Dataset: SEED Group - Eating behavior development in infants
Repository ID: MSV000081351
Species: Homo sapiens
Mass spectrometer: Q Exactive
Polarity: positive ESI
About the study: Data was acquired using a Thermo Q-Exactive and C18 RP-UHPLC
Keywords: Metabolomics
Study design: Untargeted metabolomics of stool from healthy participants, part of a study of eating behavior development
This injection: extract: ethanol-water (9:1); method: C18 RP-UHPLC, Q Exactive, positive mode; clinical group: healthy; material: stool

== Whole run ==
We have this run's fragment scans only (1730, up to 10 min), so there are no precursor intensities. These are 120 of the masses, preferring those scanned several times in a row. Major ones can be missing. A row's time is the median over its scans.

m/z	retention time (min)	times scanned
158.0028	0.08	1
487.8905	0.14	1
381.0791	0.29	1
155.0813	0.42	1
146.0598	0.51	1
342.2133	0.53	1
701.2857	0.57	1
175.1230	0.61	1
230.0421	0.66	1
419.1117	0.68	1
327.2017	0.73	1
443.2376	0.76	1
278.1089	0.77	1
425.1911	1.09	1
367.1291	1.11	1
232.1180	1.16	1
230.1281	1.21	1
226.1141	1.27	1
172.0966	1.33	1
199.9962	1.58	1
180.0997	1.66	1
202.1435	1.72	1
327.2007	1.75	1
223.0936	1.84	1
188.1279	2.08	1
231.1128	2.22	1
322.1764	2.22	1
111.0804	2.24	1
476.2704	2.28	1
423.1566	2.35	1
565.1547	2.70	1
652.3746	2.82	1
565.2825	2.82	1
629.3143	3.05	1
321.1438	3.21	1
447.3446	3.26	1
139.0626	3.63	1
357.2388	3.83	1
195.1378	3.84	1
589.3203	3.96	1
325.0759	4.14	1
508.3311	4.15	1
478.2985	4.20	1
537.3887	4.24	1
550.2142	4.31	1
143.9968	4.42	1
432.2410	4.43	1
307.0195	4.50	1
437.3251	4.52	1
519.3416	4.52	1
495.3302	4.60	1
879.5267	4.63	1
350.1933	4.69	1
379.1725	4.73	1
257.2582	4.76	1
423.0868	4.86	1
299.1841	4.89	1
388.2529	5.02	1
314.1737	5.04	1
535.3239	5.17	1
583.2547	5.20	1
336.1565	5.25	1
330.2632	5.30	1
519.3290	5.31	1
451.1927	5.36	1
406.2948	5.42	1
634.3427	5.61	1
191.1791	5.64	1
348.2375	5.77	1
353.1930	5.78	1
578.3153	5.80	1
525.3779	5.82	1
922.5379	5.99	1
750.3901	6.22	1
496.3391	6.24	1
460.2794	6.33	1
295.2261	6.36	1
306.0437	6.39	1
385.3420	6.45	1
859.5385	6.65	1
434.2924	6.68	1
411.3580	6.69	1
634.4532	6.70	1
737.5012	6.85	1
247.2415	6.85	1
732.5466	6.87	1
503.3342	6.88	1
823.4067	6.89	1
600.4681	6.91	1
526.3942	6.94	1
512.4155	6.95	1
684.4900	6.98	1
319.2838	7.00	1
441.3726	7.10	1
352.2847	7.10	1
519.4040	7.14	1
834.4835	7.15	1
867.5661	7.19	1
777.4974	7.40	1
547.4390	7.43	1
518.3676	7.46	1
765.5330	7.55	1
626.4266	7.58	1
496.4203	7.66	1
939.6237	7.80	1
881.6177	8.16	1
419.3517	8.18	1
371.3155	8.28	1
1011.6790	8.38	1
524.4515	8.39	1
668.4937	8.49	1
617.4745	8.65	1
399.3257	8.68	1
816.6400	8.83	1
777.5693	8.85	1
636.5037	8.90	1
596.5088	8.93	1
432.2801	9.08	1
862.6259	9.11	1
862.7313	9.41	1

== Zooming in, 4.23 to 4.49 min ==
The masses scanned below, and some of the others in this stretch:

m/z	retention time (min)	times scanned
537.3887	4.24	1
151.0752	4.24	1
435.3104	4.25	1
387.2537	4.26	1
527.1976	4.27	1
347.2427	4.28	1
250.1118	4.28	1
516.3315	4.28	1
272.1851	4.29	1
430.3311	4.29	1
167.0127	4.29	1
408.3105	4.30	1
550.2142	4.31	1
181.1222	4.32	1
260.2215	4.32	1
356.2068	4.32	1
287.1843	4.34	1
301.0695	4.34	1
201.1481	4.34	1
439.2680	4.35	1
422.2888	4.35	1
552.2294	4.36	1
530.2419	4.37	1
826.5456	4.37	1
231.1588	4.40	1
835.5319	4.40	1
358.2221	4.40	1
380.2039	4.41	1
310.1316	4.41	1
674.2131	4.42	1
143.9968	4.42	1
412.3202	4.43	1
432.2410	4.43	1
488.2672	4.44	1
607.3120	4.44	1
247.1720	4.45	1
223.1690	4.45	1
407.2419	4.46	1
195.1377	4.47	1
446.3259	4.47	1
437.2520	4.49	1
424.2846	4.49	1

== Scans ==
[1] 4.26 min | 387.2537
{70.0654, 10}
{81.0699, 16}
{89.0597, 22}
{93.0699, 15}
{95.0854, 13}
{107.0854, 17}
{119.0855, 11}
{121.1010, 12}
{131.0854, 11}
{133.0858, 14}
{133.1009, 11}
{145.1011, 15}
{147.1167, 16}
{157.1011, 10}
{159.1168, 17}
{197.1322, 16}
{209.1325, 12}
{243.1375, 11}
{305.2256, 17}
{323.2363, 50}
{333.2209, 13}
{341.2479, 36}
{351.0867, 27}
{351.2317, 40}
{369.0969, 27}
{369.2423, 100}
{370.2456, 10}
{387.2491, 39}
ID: Mass differences fit H2O to 369.2423, CH2O2 to 341.2479. By mass alone: 159.1168 C12H15+, 157.1011 C12H13+, 147.1167 C11H15+, 145.1011 C11H13+, 131.0854 C10H11+, 119.0855 C9H11+, 107.0854 C8H11+, 95.0854 C7H11+, 93.0699 C7H9+, 89.0597 C4H9O2+, 81.0699 C6H9+, 70.0654 C4H8N+. Often a marker: 89.0597 (polyethylene glycol unit); isomers are possible. No confident formula. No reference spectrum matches.

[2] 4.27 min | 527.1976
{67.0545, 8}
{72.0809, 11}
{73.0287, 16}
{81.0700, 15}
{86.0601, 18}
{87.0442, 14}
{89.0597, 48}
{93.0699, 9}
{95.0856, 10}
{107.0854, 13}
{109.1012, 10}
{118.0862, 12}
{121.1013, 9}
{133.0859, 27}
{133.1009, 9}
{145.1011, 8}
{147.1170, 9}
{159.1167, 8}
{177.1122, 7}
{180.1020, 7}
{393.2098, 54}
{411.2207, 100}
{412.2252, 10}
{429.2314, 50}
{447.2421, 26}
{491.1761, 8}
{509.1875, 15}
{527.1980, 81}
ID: Mass differences fit H2O to 509.1875, SO3 to 447.2421. By mass alone: 159.1167 C12H15+, 147.1170 C11H15+, 145.1011 C11H13+, 118.0862 C5H12NO2+, 109.1012 C8H13+, 107.0854 C8H11+, 95.0856 C7H11+, 93.0699 C7H9+, 89.0597 C4H9O2+, 87.0442 C4H7O2+, 86.0601 C4H8NO+, 81.0700 C6H9+, 73.0287 C3H5O2+, 72.0809 C4H10N+, 67.0545 C5H7+. Often a marker: 89.0597 (polyethylene glycol unit); isomers are possible. No confident formula. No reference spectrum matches.

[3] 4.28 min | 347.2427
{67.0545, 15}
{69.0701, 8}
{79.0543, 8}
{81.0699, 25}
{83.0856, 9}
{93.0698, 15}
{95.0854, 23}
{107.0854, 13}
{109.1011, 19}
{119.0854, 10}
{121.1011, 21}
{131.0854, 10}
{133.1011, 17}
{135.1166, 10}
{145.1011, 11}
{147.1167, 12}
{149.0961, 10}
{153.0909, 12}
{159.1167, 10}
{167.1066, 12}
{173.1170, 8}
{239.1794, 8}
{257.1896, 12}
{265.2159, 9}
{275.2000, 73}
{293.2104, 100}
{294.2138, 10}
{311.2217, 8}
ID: Ion C18H35O6+, likely [M+H]+ of C18H34O6; structure open. Confidence 1.00. Likely class: Fatty Acyls.
Peak assignments:
- 311.2217 C18H31O4+ loss of 2 H2O
- 293.2104 C18H29O3+ loss of 3 H2O
- 275.2000 C18H27O2+
- 265.2159 C17H29O2+
- 257.1896 C18H25O+
- 173.1170 C9H17O3+ loss of C9H18O3
- 167.1066 C10H15O2+
- 159.1167 C12H15+
- 153.0909 C9H13O2+
- 149.0961 C10H13O+
- 147.1167 C11H15+
- 145.1011 C11H13+
- 135.1166 C10H15+
- 131.0854 C10H11+
- 119.0854 C9H11+
- 109.1011 C8H13+
- 107.0854 C8H11+
- 95.0854 C7H11+
- 93.0698 C7H9+
- 83.0856 C6H11+
- 81.0699 C6H9+
- 79.0543 C6H7+
- 69.0701 C5H9+
- 67.0545 C5H7+

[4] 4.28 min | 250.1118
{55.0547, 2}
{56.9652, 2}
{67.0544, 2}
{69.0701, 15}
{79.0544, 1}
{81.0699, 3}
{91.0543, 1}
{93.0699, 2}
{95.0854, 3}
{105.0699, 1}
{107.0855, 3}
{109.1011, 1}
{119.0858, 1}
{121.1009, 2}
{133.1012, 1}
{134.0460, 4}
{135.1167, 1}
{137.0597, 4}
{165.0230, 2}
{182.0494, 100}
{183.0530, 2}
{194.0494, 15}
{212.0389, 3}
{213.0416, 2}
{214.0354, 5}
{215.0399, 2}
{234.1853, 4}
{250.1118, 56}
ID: [M+H]+ of C11H15N5S; best candidate, uncertain: N-(3-methylbut-2-enyl)-2-methylsulfanyl-7H-purin-6-amine, CSc1nc(NCC=C(C)C)c2[nH]cnc2n1. Confidence 0.59.
Peak assignments:
- 250.1118 precursor
- 194.0494 C7H8N5S+ loss of C4H8
- 182.0494 C6H8N5S+ loss of C5H8
- 69.0701 C5H9+ loss of C6H7N5S
Structure candidates for C11H15N5S [M+H]+, most likely first:
- N-(3-methylbut-2-enyl)-2-methylsulfanyl-7H-purin-6-amine, CSc1nc(NCC=C(C)C)c2[nH]cnc2n1 (0.59)
- other (0.41)

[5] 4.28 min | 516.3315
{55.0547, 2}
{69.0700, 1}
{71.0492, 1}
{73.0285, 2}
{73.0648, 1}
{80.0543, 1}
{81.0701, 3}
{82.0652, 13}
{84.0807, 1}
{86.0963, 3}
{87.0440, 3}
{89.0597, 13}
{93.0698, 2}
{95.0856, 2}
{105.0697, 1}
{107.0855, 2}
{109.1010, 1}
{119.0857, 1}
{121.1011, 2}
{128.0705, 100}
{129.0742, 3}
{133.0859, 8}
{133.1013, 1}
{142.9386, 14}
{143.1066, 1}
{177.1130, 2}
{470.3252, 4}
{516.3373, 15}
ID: Tentative composition C30H46NO6+. Another ion of the same compound would help confirm this. Confidence 0.82.
Peak assignments:
- 516.3373 precursor
- 470.3252 C29H44NO4+ loss of CH2O2
- 128.0705 C6H10NO2+
- 82.0652 C5H8N+

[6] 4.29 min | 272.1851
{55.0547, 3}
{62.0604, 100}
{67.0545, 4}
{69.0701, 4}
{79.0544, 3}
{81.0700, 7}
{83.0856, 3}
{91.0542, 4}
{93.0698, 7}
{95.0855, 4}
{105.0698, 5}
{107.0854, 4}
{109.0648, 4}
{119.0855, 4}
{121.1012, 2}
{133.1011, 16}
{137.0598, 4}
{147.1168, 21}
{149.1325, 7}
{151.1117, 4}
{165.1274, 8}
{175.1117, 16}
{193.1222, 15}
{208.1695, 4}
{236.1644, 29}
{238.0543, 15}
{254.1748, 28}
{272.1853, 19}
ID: Tentatively the lipid NAE 12:2;O2 (C14H25NO4, [M+H]+). Confidence 0.50.
Peak assignments:
- 272.1853 precursor
- 254.1748 C14H24NO3+ loss of H2O
- 236.1644 C14H22NO2+ loss of 2 H2O
- 193.1222 C12H17O2+
- 175.1117 C12H15O+
- 165.1274 C11H17O+ loss of C3H9NO3
- 149.1325 C11H17+ loss of C3H9NO4
- 147.1168 C11H15+
- 107.0854 C8H11+ loss of C6H15NO4
- 105.0698 C8H9+
- 93.0698 C7H9+ loss of C7H17NO4
- 81.0700 C6H9+ loss of C8H17NO4
- 62.0604 C2H8NO+

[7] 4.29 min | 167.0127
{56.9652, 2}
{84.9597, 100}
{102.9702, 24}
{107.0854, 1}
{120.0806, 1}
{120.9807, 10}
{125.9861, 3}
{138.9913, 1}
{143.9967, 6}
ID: Reads as inorganic or metal-containing ion. Confidence 0.80.

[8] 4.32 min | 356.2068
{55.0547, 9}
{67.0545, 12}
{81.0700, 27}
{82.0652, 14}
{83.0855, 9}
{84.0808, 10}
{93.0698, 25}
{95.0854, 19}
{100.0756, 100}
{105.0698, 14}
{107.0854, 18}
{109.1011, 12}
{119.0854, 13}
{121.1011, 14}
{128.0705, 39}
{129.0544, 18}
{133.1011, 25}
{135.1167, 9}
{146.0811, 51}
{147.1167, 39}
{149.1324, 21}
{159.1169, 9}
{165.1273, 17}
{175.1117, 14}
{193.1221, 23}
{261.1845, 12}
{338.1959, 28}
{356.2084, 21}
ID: Formula only (level 4): ion C18H30NO6+; adduct uncertain.
Peak assignments:
- 356.2084 precursor
- 338.1959 C18H28NO5+ loss of H2O
- 261.1845 C17H25O2+ loss of CH5NO4
- 193.1221 C12H17O2+ loss of C6H13NO4
- 175.1117 C12H15O+ loss of C6H15NO5
- 165.1273 C11H17O+ loss of C7H13NO5
- 159.1169 C12H15+ loss of C6H15NO6
- 149.1324 C11H17+
- 147.1167 C11H15+
- 146.0811 C6H12NO3+
- 135.1167 C10H15+
- 129.0544 C6H9O3+
- 128.0705 C6H10NO2+
- 119.0854 C9H11+
- 109.1011 C8H13+
- 107.0854 C8H11+
- 105.0698 C8H9+
- 100.0756 C5H10NO+
- 95.0854 C7H11+
- 93.0698 C7H9+
- 84.0808 C5H10N+
- 83.0855 C6H11+
- 82.0652 C5H8N+
- 81.0700 C6H9+
- 67.0545 C5H7+
- 55.0547 C4H7+

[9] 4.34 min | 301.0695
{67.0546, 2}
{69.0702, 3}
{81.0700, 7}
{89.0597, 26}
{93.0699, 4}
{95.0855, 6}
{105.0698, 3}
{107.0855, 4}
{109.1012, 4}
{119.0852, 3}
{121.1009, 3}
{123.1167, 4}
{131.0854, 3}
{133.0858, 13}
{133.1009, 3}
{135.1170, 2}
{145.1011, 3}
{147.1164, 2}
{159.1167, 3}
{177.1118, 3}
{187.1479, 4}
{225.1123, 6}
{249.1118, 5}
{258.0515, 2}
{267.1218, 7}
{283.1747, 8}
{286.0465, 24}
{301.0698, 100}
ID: Candidate ion formulas, none certain: C16H13O6+, score 0.51. If right, neutral C16H12O6, [M+H]+. Assuming C16H13O6+: peaks explained: 105.0698 C8H9+, 67.0546 C5H7+. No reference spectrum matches.

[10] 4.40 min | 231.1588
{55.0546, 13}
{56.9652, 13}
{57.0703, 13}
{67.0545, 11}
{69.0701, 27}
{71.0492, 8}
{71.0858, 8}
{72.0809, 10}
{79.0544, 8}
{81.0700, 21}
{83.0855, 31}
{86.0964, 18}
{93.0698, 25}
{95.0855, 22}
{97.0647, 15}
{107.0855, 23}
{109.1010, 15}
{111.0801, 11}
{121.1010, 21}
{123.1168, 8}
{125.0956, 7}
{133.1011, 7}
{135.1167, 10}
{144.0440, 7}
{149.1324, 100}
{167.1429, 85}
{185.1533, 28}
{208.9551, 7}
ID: Neutral formula C12H22O4 ([M+H]+); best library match Dodecanedioic acid, SMILES O=C(O)CCCCCCCCCCC(=O)O. Lipid shorthand: FA 12:1;O2. Branching and double-bond position are not determined by this spectrum. (Fatty Acyls).
Peak assignments:
- 185.1533 C11H21O2+ loss of CH2O2
- 167.1429 C11H19O+ loss of CH2O2 + H2O
- 149.1324 C11H17+
- 135.1167 C10H15+
- 125.0956 C8H13O+ loss of C4H10O3
- 123.1168 C9H15+ loss of C3H8O4
- 111.0801 C7H11O+ loss of C5H12O3
- 109.1010 C8H13+ loss of C4H10O4
- 107.0855 C8H11+
- 97.0647 C6H9O+ loss of C6H14O3
- 95.0855 C7H11+ loss of C5H12O4
- 93.0698 C7H9+
- 83.0855 C6H11+ loss of C6H12O4
- 81.0700 C6H9+ loss of C6H14O4
- 79.0544 C6H7+
- 71.0858 C5H11+ loss of C7H12O4
- 71.0492 C4H7O+ loss of C8H16O3
- 69.0701 C5H9+ loss of C7H14O4
- 67.0545 C5H7+ loss of C7H16O4
- 57.0703 C4H9+ loss of C8H14O4
- 55.0546 C4H7+ loss of C8H16O4

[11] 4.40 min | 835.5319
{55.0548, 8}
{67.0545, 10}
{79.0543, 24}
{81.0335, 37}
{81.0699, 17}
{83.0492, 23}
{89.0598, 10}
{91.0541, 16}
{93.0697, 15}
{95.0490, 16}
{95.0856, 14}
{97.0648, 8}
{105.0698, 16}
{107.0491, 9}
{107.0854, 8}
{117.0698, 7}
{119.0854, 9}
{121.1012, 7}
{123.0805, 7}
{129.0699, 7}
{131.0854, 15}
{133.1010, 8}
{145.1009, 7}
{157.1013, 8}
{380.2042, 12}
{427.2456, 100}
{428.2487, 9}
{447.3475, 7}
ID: The ion is C48H76NaO10+. Another ion of the same compound would help confirm this. Confidence 0.90.
Peak assignments:
- 447.3475 C28H47O4+
- 427.2456 C24H36NaO5+
- 157.1013 C12H13+
- 145.1009 C11H13+
- 131.0854 C10H11+
- 129.0699 C10H9+
- 123.0805 C8H11O+
- 119.0854 C9H11+
- 117.0698 C9H9+
- 107.0854 C8H11+
- 107.0491 C7H7O+
- 105.0698 C8H9+
- 97.0648 C6H9O+
- 95.0856 C7H11+
- 95.0490 C6H7O+
- 93.0697 C7H9+
- 91.0541 C7H7+
- 83.0492 C5H7O+
- 81.0699 C6H9+
- 81.0335 C5H5O+
- 79.0543 C6H7+
- 67.0545 C5H7+
- 55.0548 C4H7+

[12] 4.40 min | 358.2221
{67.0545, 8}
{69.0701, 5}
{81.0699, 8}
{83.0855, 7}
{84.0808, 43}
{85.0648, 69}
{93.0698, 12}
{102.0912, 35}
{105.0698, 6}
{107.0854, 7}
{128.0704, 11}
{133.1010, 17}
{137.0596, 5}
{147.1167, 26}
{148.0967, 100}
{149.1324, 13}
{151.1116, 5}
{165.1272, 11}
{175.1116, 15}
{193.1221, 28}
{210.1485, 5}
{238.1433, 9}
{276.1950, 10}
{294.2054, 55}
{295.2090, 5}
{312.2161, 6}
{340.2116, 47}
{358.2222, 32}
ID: Ion C18H32NO6+, likely [M+H]+ of C18H31NO6; structure open. Confidence 0.94.
Peak assignments:
- 358.2222 precursor
- 340.2116 C18H30NO5+ loss of H2O
- 312.2161 C17H30NO4+ loss of CH2O2
- 294.2054 C17H28NO3+ loss of CH2O2 + H2O
- 276.1950 C17H26NO2+
- 238.1433 C13H20NO3+ loss of C5H12O3
- 210.1485 C12H20NO2+ loss of C6H12O4
- 193.1221 C12H17O2+ loss of C6H15NO4
- 175.1116 C12H15O+
- 165.1272 C11H17O+ loss of C7H15NO5
- 151.1116 C10H15O+
- 149.1324 C11H17+
- 148.0967 C6H14NO3+
- 147.1167 C11H15+
- 137.0596 C8H9O2+
- 128.0704 C6H10NO2+
- 107.0854 C8H11+
- 105.0698 C8H9+
- 102.0912 C5H12NO+
- 93.0698 C7H9+
- 85.0648 C5H9O+
- 84.0808 C5H10N+
- 83.0855 C6H11+
- 81.0699 C6H9+
- 69.0701 C5H9+
- 67.0545 C5H7+

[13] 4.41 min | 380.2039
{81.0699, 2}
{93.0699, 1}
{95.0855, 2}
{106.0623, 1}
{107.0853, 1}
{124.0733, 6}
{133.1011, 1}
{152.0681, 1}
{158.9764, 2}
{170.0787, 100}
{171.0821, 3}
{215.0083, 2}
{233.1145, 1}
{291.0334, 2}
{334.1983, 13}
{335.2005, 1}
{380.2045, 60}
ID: Comes out with scan 12, and together they fit one molecule, C18H31NO6, as [M+H]+ there and [M+Na]+ here. The ion is then C18H31NNaO6+.
Peak assignments:
- 380.2045 precursor
- 334.1983 C17H29NNaO4+ loss of CH2O2
- 170.0787 C6H13NNaO3+
- 124.0733 C5H11NNaO+

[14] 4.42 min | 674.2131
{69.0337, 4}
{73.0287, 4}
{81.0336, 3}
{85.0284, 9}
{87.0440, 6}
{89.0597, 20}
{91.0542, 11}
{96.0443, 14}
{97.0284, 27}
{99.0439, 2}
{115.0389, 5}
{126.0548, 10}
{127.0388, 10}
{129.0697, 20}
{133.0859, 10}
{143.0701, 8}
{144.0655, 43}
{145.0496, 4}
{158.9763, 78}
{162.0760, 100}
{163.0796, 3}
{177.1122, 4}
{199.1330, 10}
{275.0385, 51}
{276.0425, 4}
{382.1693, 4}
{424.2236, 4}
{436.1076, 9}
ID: Tentative composition C25H40NO20+. Confidence 0.76.
Peak assignments:
- 436.1076 C16H22NO13+
- 382.1693 C15H28NO10+
- 275.0385 C10H11O9+
- 199.1330 C11H19O3+
- 162.0760 C6H12NO4+
- 144.0655 C6H10NO3+
- 143.0701 C7H11O3+
- 129.0697 C10H9+
- 127.0388 C6H7O3+
- 126.0548 C6H8NO2+
- 115.0389 C5H7O3+
- 97.0284 C5H5O2+
- 96.0443 C5H6NO+
- 91.0542 C7H7+
- 89.0597 C4H9O2+
- 87.0440 C4H7O2+
- 85.0284 C4H5O2+
- 73.0287 C3H5O2+

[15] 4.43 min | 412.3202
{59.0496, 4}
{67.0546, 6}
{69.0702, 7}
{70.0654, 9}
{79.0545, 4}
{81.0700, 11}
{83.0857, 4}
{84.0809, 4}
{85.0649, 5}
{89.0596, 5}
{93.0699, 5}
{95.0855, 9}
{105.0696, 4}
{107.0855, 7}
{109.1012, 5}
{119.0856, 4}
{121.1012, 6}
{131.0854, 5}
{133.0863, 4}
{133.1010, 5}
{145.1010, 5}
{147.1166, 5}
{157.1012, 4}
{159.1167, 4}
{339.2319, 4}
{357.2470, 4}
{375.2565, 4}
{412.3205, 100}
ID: The ion is C27H42NO2+. Confidence 0.93.
Peak assignments:
- 412.3205 precursor
- 339.2319 C23H31O2+ loss of C4H11N
- 159.1167 C12H15+
- 157.1012 C12H13+
- 147.1166 C11H15+
- 145.1010 C11H13+
- 131.0854 C10H11+
- 119.0856 C9H11+
- 109.1012 C8H13+
- 107.0855 C8H11+
- 105.0696 C8H9+
- 95.0855 C7H11+
- 93.0699 C7H9+
- 85.0649 C5H9O+
- 84.0809 C5H10N+
- 83.0857 C6H11+
- 81.0700 C6H9+
- 79.0545 C6H7+
- 70.0654 C4H8N+
- 69.0702 C5H9+
- 67.0546 C5H7+
- 59.0496 C3H7O+

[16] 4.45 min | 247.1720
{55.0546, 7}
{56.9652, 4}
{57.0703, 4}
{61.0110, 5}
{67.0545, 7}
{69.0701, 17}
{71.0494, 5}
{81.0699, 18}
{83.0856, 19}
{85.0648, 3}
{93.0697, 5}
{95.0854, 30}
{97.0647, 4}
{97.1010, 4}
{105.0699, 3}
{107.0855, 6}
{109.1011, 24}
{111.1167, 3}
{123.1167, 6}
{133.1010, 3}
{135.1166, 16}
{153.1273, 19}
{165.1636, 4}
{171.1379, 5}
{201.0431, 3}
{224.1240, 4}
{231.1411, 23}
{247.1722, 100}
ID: Tentative composition C13H27O2S+. Confidence 0.55.
Peak assignments:
- 247.1722 precursor
- 231.1411 C12H23O2S+ loss of CH4
- 171.1379 C10H19O2+ loss of C3H8S
- 165.1636 C12H21+
- 153.1273 C10H17O+
- 135.1166 C10H15+
- 123.1167 C9H15+
- 111.1167 C8H15+ loss of C5H12O2S
- 109.1011 C8H13+
- 107.0855 C8H11+
- 105.0699 C8H9+
- 97.1010 C7H13+ loss of C6H14O2S
- 97.0647 C6H9O+
- 95.0854 C7H11+
- 93.0697 C7H9+
- 85.0648 C5H9O+ loss of C8H18OS
- 83.0856 C6H11+ loss of C7H16O2S
- 81.0699 C6H9+
- 71.0494 C4H7O+ loss of C9H20OS
- 69.0701 C5H9+ loss of C8H18O2S
- 67.0545 C5H7+
- 61.0110 C2H5S+ loss of C11H22O2
- 57.0703 C4H9+ loss of C9H18O2S
- 55.0546 C4H7+ loss of C9H20O2S

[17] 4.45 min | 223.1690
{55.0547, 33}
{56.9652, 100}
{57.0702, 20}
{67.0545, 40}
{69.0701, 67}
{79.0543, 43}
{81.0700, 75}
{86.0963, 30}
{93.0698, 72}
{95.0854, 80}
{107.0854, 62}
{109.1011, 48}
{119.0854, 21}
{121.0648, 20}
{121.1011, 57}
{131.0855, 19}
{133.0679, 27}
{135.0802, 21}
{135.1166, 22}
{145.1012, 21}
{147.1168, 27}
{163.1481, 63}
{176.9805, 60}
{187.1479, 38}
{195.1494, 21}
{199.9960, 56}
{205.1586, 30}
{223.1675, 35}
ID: Mass differences fit H2O to 205.1586, 2 H2O to 187.1479, C2H4O2 to 163.1481. By mass alone: 163.1481 C12H19+, 147.1168 C11H15+, 135.1166 C10H15+, 135.0802 C9H11O+, 121.0648 C8H9O+, 119.0854 C9H11+, 109.1011 C8H13+, 107.0854 C8H11+, 95.0854 C7H11+, 93.0698 C7H9+, 86.0963 C5H12N+, 81.0700 C6H9+, 79.0543 C6H7+, 69.0701 C5H9+, 67.0545 C5H7+, 57.0702 C4H9+, 55.0547 C4H7+. Often a marker: 86.0963 (leucine or isoleucine immonium); isomers are possible. No confident formula. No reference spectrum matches.

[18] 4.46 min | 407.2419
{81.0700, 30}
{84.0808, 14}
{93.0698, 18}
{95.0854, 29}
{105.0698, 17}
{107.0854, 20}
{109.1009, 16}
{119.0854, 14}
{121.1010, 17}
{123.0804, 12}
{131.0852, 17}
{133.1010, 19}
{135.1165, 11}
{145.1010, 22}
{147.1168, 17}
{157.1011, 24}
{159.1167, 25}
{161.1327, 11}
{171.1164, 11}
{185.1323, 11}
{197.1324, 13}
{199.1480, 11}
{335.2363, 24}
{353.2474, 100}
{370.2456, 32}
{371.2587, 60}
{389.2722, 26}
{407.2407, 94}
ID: By mass alone: 171.1164 C13H15+, 161.1327 C12H17+, 159.1167 C12H15+, 157.1011 C12H13+, 147.1168 C11H15+, 145.1010 C11H13+, 135.1165 C10H15+, 131.0852 C10H11+, 123.0804 C8H11O+, 119.0854 C9H11+, 109.1009 C8H13+, 107.0854 C8H11+, 105.0698 C8H9+, 95.0854 C7H11+, 93.0698 C7H9+, 84.0808 C5H10N+, 81.0700 C6H9+. No confident formula. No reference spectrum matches.

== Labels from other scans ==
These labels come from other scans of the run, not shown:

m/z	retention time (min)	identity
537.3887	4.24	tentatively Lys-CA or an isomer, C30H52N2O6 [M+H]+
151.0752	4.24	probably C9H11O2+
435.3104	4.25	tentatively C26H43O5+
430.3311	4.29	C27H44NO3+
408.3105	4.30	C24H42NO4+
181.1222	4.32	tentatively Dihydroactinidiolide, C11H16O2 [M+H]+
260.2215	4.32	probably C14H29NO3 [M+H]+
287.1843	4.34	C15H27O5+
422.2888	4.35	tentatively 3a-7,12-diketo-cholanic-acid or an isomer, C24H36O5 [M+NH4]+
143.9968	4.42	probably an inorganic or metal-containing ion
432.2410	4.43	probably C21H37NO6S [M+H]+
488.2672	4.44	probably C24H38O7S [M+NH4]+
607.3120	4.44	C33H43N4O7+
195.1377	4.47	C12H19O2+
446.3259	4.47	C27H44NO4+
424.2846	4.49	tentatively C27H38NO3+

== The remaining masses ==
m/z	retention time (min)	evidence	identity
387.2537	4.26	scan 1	no label
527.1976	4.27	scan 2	no label
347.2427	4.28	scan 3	probably C18H34O6 [M+H]+
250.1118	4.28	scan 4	tentatively N-(3-methylbut-2-enyl)-2-methylsulfanyl-7H-purin-6-amine, C11H15N5S [M+H]+
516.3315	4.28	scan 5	tentatively C30H46NO6+
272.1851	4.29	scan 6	tentatively NAE 12:2;O2, C14H25NO4 [M+H]+
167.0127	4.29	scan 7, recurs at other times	probably an inorganic or metal-containing ion (perhaps background, or a peak's tail)
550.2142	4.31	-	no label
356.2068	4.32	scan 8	C18H30NO6+
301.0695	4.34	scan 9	no label
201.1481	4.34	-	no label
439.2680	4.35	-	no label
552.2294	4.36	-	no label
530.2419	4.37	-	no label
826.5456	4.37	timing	probably [2M+NH4]+ of the molecule that gives 422.2888 (tentatively 3a-7,12-diketo-cholanic-acid or an isomer)
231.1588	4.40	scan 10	putatively Dodecanedioic acid or an isomer, C12H22O4 [M+H]+
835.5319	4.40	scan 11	probably C48H76NaO10+
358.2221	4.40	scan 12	probably C18H31NO6 [M+H]+
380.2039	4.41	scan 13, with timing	probably [M+Na]+ of the molecule that gives 358.2221 (C18H31NO6)
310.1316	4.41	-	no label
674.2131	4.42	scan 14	tentatively C25H40NO20+
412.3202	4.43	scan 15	C27H42NO2+
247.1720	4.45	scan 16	tentatively C13H27O2S+
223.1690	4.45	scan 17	no label
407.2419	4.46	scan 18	no label
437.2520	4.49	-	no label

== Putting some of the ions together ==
- At 4.35 min, 2 masses probably come from one molecule, tentatively 3a-7,12-diketo-cholanic-acid or an isomer (C24H36O5): 422.2888 [M+NH4]+ and 826.5456 [2M+NH4]+.
- At 4.40 min, 2 masses probably come from one molecule, C18H31NO6: 358.2221 [M+H]+ and 380.2039 [M+Na]+.